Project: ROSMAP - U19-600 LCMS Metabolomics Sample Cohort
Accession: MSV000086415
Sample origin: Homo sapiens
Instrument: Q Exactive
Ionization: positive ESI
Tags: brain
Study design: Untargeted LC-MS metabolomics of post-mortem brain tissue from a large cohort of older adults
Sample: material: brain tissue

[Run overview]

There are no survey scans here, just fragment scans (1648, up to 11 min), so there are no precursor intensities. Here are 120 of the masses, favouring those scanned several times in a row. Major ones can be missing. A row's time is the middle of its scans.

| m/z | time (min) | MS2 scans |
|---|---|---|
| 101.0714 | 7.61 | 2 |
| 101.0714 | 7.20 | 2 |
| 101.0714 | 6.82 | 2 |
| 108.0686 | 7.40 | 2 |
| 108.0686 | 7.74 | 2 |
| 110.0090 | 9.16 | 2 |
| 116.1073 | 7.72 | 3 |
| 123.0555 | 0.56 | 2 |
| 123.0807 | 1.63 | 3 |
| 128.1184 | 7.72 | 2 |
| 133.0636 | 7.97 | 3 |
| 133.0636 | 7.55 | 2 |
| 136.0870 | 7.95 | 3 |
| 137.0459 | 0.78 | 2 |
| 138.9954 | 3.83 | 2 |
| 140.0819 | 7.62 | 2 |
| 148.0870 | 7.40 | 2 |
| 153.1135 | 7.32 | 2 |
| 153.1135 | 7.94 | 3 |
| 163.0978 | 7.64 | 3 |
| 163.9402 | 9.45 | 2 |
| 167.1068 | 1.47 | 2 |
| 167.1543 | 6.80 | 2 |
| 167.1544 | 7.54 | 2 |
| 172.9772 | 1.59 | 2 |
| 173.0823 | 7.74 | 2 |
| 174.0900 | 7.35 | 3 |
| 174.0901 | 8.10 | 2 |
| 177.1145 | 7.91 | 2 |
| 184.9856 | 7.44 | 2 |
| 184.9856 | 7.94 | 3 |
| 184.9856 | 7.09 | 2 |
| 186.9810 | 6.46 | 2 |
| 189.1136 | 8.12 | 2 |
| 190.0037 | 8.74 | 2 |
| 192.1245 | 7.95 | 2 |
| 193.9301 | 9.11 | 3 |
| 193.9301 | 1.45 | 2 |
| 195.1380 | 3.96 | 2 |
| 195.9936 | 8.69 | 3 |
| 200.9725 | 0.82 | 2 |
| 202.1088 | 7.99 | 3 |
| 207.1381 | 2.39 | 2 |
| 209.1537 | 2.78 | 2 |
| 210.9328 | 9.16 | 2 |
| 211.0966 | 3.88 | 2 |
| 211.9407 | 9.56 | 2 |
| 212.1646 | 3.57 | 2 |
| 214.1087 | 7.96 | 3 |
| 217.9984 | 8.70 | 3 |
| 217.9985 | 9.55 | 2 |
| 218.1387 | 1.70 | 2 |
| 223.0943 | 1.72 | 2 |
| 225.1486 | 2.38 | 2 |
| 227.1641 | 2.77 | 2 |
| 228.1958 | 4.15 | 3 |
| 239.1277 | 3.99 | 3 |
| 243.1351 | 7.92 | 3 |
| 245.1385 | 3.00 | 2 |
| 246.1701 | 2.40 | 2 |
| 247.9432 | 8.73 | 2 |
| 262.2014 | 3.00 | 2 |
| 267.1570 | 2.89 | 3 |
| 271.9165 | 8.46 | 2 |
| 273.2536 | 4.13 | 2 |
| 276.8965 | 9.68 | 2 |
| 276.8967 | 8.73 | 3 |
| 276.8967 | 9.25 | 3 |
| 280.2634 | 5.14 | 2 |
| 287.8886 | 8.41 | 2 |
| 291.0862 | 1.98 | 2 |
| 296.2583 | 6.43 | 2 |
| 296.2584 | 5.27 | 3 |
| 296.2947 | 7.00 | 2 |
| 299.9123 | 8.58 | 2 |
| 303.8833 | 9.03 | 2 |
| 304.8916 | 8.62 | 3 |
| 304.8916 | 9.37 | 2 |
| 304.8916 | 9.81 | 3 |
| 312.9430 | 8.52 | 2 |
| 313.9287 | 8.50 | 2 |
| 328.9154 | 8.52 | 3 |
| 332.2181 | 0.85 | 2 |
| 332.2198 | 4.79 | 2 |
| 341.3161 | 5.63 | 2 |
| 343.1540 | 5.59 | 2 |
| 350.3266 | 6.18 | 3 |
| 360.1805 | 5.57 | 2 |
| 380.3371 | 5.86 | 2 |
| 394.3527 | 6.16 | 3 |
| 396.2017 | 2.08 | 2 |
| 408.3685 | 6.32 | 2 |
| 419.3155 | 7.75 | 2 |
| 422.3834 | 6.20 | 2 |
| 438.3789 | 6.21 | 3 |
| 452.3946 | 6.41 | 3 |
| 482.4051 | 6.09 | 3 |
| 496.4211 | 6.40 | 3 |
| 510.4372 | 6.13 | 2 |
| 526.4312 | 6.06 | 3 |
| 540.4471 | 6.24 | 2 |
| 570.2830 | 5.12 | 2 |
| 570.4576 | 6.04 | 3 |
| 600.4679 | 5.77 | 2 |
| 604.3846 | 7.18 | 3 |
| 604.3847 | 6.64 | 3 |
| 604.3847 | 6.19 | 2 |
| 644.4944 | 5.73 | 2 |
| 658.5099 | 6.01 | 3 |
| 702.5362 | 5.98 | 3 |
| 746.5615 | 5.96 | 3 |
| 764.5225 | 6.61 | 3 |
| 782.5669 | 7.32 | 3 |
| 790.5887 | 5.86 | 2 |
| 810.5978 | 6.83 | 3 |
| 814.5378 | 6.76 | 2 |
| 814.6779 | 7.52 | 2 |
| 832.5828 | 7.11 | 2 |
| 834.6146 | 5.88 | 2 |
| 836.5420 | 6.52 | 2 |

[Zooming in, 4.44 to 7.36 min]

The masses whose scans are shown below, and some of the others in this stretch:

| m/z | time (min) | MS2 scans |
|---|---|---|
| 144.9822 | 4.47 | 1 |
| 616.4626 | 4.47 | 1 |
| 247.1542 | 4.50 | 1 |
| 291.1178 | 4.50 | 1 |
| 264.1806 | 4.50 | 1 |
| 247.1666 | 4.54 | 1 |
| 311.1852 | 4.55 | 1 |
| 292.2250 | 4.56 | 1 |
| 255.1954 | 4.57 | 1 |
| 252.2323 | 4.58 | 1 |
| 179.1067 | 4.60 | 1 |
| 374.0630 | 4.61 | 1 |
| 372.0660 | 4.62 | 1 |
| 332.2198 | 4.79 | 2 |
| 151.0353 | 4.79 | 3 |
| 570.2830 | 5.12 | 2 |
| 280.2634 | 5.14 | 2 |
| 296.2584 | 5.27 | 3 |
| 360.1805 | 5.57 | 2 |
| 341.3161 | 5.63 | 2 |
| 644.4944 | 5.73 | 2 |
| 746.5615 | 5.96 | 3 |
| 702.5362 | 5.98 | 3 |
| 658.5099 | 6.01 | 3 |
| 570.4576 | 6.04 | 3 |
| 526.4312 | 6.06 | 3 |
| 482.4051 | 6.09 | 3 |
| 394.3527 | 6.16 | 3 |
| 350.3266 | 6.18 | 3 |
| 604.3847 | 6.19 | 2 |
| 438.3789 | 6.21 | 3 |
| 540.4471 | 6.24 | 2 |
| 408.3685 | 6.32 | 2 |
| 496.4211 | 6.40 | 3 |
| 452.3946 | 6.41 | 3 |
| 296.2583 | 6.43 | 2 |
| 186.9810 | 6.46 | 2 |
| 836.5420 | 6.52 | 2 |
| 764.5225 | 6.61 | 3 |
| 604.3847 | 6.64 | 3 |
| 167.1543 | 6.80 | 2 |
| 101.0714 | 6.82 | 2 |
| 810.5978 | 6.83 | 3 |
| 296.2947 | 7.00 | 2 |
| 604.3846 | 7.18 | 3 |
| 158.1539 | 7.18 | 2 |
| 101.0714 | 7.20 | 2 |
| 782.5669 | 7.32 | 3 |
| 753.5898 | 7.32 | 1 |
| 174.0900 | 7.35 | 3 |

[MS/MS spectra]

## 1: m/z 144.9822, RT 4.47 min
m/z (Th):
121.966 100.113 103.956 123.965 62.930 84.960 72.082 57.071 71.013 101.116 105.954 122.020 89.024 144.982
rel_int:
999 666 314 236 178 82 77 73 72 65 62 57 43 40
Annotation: Likely inorganic or metal-containing ion. A better scan would help confirm this.

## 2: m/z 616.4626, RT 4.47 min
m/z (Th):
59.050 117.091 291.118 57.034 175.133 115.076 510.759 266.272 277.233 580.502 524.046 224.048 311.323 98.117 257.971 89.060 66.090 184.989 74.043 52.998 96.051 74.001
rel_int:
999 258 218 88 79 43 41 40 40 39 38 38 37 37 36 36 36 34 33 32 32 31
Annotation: [M+NH4]+ of C30H62O11, probably PPG (10), CC(O)COC(C)COC(C)COC(C)COC(C)COC(C)COC(C)COC(C)COC(C)COC(C)CO.
Assigned peaks: 175.133 C9H19O3+ | 117.091 C6H13O2+ | 115.076 C6H11O2+ | 59.050 C3H7O+ | 57.034 C3H5O+
Chance of each structure for C30H62O11 [M+NH4]+: PPG (10), CC(O)COC(C)COC(C)COC(C)COC(C)COC(C)COC(C)COC(C)COC(C)COC(C)CO 77% | CC(O)COC(C)COC(C)COC(C)COC(C)COCC(C)OCC(C)OCC(C)OCC(C)OCC(C)O 6% | other 17%

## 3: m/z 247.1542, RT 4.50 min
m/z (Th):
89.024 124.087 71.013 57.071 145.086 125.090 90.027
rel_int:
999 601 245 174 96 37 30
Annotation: Tentatively dibutyl (s)-malate, CCCCOC(=O)CC(O)C(=O)OCCCC (C12H22O5, [M+H]+).
Assigned peaks: 145.086 C7H13O3+ (C5H10O2 lost) | 89.024 C3H5O3+ (C9H18O2 lost) | 71.013 C3H3O2+ (C9H20O3 lost) | 57.071 C4H9+ (C8H14O5 lost)
Chance of each structure for C12H22O5 [M+H]+: dibutyl (s)-malate, CCCCOC(=O)CC(O)C(=O)OCCCC 67% | other 33%

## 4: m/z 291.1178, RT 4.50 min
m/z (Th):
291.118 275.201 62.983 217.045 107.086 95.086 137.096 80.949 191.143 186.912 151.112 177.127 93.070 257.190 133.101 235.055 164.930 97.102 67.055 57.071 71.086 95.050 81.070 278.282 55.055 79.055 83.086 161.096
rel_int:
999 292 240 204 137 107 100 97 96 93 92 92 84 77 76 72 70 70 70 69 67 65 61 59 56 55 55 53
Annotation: Appears at about the same time as scan 3, and together they fit one molecule, C12H22O5, as [M+H]+ there and [M+2Na-H]+ here. From this scan alone: Precursor loses C4H8 to 235.055. Fragments with one fitting formula: 151.112 C10H15O+, 137.096 C9H13O+, 133.101 C10H13+, 107.086 C8H11+, 97.102 C7H13+, 95.086 C7H11+, 95.050 C6H7O+, 93.070 C7H9+, 83.086 C6H11+, 81.070 C6H9+, 79.055 C6H7+. Formula: undetermined. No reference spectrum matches.

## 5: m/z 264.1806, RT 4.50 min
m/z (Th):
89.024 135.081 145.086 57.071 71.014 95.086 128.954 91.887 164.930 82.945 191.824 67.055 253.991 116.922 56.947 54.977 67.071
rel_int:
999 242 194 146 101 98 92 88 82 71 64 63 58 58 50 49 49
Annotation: Elutes with scan 3, and together they fit one molecule, C12H22O5, as [M+H]+ there and [M+NH4]+ here. Tentatively dibutyl (s)-malate, CCCCOC(=O)CC(O)C(=O)OCCCC (C12H22O5, [M+NH4]+).
Assigned peaks: 145.086 C7H13O3+ (C5H13NO2 lost) | 135.081 C9H11O+ | 95.086 C7H11+ | 89.024 C3H5O3+ (C9H21NO2 lost) | 71.014 C3H3O2+ | 67.055 C5H7+ | 57.071 C4H9+
Chance of each structure for C12H22O5 [M+NH4]+: dibutyl (s)-malate, CCCCOC(=O)CC(O)C(=O)OCCCC 70% | other 30%

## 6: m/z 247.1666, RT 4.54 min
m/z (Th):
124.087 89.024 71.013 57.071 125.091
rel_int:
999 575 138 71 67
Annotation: Ion formula C12H19N6+; adduct and structure open. A better scan would help confirm this.
Assigned peaks: 124.087 C6H10N3+ (C6H9N3 lost) | 57.071 C4H9+ (C8H10N6 lost)

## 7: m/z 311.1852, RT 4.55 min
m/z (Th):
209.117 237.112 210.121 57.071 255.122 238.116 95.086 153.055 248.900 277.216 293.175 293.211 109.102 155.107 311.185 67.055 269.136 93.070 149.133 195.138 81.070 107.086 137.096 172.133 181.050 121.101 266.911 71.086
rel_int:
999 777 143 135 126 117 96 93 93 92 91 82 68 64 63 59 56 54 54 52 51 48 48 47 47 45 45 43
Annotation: Ion C17H27O5+, likely [M+H]+ of C17H26O5; structure open.
Assigned peaks: 311.185 C17H27O5+ precursor | 293.175 C17H25O4+ (H2O lost) | 255.122 C13H19O5+ (C4H8 lost) | 237.112 C13H17O4+ (C4H10O lost) | 209.117 C12H17O3+ (C5H10O2 lost) | 195.138 C12H19O2+ (C5H8O3 lost) | 181.050 C9H9O4+ (C8H18O lost) | 155.107 C9H15O2+ (C8H12O3 lost) | 153.055 C8H9O3+ (C9H18O2 lost) | 149.133 C11H17+ (C6H10O5 lost) | 137.096 C9H13O+ (C8H14O4 lost) | 121.101 C9H13+ (C8H14O5 lost) | 109.102 C8H13+ | 107.086 C8H11+ | 95.086 C7H11+ | 93.070 C7H9+ | 81.070 C6H9+ | 71.086 C5H11+ | 67.055 C5H7+ | 57.071 C4H9+

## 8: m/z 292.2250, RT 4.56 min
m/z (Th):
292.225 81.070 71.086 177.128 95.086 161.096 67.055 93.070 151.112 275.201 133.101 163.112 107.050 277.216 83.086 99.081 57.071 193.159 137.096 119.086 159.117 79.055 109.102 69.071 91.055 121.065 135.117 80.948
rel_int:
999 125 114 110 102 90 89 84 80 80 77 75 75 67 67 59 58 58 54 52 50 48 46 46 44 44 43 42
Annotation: Fragments with one fitting formula: 109.102 C8H13+, 99.081 C6H11O+, 95.086 C7H11+, 91.055 C7H7+, 83.086 C6H11+, 81.070 C6H9+, 79.055 C6H7+. Commonly read as 91.055 (benzyl or tropylium), though other structures fit. Formula: undetermined. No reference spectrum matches.

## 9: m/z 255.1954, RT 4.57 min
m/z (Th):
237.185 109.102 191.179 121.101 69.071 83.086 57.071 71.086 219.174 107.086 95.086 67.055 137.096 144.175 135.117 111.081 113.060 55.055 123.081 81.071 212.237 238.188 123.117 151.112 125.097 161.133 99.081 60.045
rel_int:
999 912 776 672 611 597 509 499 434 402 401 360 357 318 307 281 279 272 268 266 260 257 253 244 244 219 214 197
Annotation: Ion C15H27O3+, likely [M+H]+ of C15H26O3; structure open.
Assigned peaks: 237.185 C15H25O2+ (H2O lost) | 219.174 C15H23O+ (2 H2O lost) | 191.179 C14H23+ (CH2O2 + H2O lost) | 161.133 C12H17+ | 151.112 C10H15O+ (C5H12O2 lost) | 137.096 C9H13O+ (C6H14O2 lost) | 135.117 C10H15+ (C5H12O3 lost) | 125.097 C8H13O+ (C7H14O2 lost) | 123.117 C9H15+ (C6H12O3 lost) | 123.081 C8H11O+ (C7H16O2 lost) | 121.101 C9H13+ (C6H14O3 lost) | 113.060 C6H9O2+ (C9H18O lost) | 111.081 C7H11O+ (C8H16O2 lost) | 109.102 C8H13+ (C7H14O3 lost) | 107.086 C8H11+ (C7H16O3 lost) | 99.081 C6H11O+ (C9H16O2 lost) | 95.086 C7H11+ (C8H16O3 lost) | 83.086 C6H11+ (C9H16O3 lost) | 81.071 C6H9+ (C9H18O3 lost) | 71.086 C5H11+ (C10H16O3 lost) | 69.071 C5H9+ (C10H18O3 lost) | 67.055 C5H7+ (C10H20O3 lost) | 57.071 C4H9+ (C11H18O3 lost) | 55.055 C4H7+

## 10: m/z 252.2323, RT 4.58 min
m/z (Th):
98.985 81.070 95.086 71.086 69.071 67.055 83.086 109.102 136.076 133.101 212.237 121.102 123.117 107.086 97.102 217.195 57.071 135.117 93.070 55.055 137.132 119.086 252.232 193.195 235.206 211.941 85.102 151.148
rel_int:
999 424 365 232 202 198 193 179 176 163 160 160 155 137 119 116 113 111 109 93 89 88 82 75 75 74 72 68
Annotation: Tentative composition C16H30NO+.
Assigned peaks: 252.232 C16H30NO+ precursor | 235.206 C16H27O+ (NH3 lost) | 217.195 C16H25+ (H2O + NH3 lost) | 193.195 C14H25+ (C2H5NO lost) | 151.148 C11H19+ (C5H11NO lost) | 137.132 C10H17+ (C6H13NO lost) | 135.117 C10H15+ (C6H15NO lost) | 133.101 C10H13+ | 123.117 C9H15+ (C7H15NO lost) | 121.102 C9H13+ (C7H17NO lost) | 119.086 C9H11+ | 109.102 C8H13+ (C8H17NO lost) | 107.086 C8H11+ (C8H19NO lost) | 97.102 C7H13+ (C9H17NO lost) | 95.086 C7H11+ (C9H19NO lost) | 93.070 C7H9+ (C9H21NO lost) | 85.102 C6H13+ (C10H17NO lost) | 83.086 C6H11+ (C10H19NO lost) | 81.070 C6H9+ (C10H21NO lost) | 71.086 C5H11+ (C11H19NO lost) | 69.071 C5H9+ (C11H21NO lost) | 67.055 C5H7+ (C11H23NO lost) | 57.071 C4H9+ (C12H21NO lost) | 55.055 C4H7+ (C12H23NO lost)

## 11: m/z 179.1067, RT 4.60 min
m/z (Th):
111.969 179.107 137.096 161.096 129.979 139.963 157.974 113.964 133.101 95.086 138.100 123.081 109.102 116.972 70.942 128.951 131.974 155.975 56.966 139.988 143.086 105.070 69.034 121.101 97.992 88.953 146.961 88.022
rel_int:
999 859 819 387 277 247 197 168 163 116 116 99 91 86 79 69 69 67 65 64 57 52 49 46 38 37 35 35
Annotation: Ion C11H15O2+, likely [M+H]+ of C11H14O2; structure open.

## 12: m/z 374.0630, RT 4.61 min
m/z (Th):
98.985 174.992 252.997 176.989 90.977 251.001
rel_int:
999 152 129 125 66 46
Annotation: Likely inorganic or metal-containing ion. A better scan would help confirm this.

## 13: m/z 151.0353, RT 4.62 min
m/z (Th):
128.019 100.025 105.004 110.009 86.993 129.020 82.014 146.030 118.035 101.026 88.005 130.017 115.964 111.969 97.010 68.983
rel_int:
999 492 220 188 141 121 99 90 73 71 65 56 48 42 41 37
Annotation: Likely magnesium adduct ion: MgC5H7N2O2+.

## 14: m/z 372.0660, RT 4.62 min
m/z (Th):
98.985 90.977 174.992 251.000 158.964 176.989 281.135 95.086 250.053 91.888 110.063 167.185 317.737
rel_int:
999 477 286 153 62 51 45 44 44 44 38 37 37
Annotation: Likely inorganic or metal-containing ion. A better scan would help confirm this.

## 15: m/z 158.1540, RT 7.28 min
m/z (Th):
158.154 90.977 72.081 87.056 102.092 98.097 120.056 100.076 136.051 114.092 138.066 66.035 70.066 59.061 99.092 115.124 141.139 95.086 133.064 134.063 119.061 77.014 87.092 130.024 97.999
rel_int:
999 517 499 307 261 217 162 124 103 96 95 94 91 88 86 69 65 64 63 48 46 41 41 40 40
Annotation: Ion C9H20NO+, likely [M+H]+ of C9H19NO; structure open.

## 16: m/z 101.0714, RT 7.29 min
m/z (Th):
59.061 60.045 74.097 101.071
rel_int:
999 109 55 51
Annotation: Ion C4H9N2O+, likely [M+H]+ of C4H8N2O; structure open.
Assigned peaks: 101.071 C4H9N2O+ precursor | 60.045 C2H6NO+ (C2H3N lost) | 59.061 C2H7N2+ (C2H2O lost)
Chance of each structure for C4H8N2O [M+H]+: N-(1-aminoethylidene)acetamide, CC(=O)N=C(C)N 20% | N-(methyliminomethyl)acetamide, CN=CNC(C)=O 5% | other 75%

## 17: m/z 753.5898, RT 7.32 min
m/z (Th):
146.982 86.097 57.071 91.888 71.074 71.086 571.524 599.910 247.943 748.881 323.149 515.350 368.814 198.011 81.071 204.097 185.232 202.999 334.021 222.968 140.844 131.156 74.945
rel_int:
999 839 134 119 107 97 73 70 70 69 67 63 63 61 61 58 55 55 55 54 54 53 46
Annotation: Probably SM 36:1;O2, C41H83N2O6P, as [M+Na]+.
Assigned peaks: 515.350 C28H52O6P+ | 146.982 C2H5NaO4P+ | 131.156 C7H19N2+ | 86.097 C5H12N+ | 81.071 C6H9+ | 71.086 C5H11+ | 57.071 C4H9+

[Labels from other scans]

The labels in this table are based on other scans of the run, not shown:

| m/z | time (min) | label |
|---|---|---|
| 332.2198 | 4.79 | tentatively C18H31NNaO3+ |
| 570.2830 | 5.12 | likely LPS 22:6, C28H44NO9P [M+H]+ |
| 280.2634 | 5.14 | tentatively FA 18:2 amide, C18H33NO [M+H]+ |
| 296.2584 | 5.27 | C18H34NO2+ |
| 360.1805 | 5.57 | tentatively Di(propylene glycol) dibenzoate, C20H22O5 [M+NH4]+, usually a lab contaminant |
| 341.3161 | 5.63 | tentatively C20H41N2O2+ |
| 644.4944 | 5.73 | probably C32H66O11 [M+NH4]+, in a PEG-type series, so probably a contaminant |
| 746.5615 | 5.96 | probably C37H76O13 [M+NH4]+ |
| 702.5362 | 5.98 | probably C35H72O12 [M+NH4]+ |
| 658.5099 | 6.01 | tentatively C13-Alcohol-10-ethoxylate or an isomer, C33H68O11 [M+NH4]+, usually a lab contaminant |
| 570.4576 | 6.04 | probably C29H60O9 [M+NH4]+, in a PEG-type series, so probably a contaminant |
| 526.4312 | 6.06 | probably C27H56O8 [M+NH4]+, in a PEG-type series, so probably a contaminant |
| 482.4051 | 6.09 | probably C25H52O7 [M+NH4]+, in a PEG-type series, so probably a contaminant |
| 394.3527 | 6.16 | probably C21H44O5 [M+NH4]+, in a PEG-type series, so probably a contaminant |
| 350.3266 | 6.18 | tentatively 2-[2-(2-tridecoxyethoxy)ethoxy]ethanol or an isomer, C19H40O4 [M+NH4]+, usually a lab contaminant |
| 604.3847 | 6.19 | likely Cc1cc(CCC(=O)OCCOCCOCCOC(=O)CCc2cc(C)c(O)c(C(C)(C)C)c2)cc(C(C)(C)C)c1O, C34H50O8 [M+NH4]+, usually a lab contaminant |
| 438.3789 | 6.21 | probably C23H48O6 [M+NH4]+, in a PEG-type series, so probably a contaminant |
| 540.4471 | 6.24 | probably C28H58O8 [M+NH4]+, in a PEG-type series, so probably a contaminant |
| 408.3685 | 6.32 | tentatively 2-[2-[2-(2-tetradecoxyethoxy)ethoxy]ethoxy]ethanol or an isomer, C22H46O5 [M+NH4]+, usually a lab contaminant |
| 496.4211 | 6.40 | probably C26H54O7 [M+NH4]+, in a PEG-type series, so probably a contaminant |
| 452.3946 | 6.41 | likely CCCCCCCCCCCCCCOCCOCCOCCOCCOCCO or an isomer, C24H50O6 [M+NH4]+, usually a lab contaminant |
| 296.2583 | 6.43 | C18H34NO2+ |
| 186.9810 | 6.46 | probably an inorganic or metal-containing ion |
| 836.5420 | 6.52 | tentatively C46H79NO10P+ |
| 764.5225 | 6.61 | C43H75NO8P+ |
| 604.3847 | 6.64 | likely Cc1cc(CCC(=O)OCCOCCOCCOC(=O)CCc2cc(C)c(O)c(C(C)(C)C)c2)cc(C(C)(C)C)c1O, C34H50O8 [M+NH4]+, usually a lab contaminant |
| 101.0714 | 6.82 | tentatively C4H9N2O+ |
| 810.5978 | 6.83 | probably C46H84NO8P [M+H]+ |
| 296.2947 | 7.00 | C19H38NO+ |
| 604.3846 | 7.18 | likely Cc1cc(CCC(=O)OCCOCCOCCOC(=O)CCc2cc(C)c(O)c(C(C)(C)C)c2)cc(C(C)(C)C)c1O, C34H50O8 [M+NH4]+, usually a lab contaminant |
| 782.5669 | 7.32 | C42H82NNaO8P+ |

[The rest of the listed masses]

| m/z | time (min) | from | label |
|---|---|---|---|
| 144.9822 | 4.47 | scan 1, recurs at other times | probably an inorganic or metal-containing ion (perhaps background, or a peak's tail) |
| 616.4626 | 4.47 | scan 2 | likely PPG (10), C30H62O11 [M+NH4]+, usually a lab contaminant |
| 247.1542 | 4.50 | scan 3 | tentatively dibutyl (s)-malate, C12H22O5 [M+H]+, usually a lab contaminant |
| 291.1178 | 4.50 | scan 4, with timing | probably [M+2Na-H]+ of the molecule that gives 247.1542 (tentatively dibutyl (s)-malate), usually a lab contaminant |
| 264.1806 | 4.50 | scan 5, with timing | probably [M+NH4]+ of the molecule that gives 247.1542 (tentatively dibutyl (s)-malate), usually a lab contaminant |
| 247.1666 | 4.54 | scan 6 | probably C12H19N6+ |
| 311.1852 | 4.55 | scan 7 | probably C17H26O5 [M+H]+ |
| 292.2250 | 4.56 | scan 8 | unknown |
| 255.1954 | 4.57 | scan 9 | probably C15H26O3 [M+H]+ |
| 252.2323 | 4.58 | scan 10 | tentatively C16H30NO+ |
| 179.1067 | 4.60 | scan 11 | probably C11H14O2 [M+H]+ |
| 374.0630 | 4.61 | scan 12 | probably an inorganic or metal-containing ion |
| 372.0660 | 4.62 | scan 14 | probably an inorganic or metal-containing ion |
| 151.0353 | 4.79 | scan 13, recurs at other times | probably a magnesium adduct ion (perhaps background, or a peak's tail) |
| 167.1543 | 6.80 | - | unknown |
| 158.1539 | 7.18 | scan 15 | probably C9H19NO [M+H]+ |
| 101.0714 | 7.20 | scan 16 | probably C4H8N2O [M+H]+ |
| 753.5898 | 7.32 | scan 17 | likely SM 36:1;O2, C41H83N2O6P [M+Na]+ |
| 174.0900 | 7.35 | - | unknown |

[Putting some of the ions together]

- At 4.50 min, 3 masses probably come from one molecule, tentatively dibutyl (s)-malate (C12H22O5), usually a lab contaminant: 247.1542 [M+H]+, 264.1806 [M+NH4]+ and 291.1178 [M+2Na-H]+.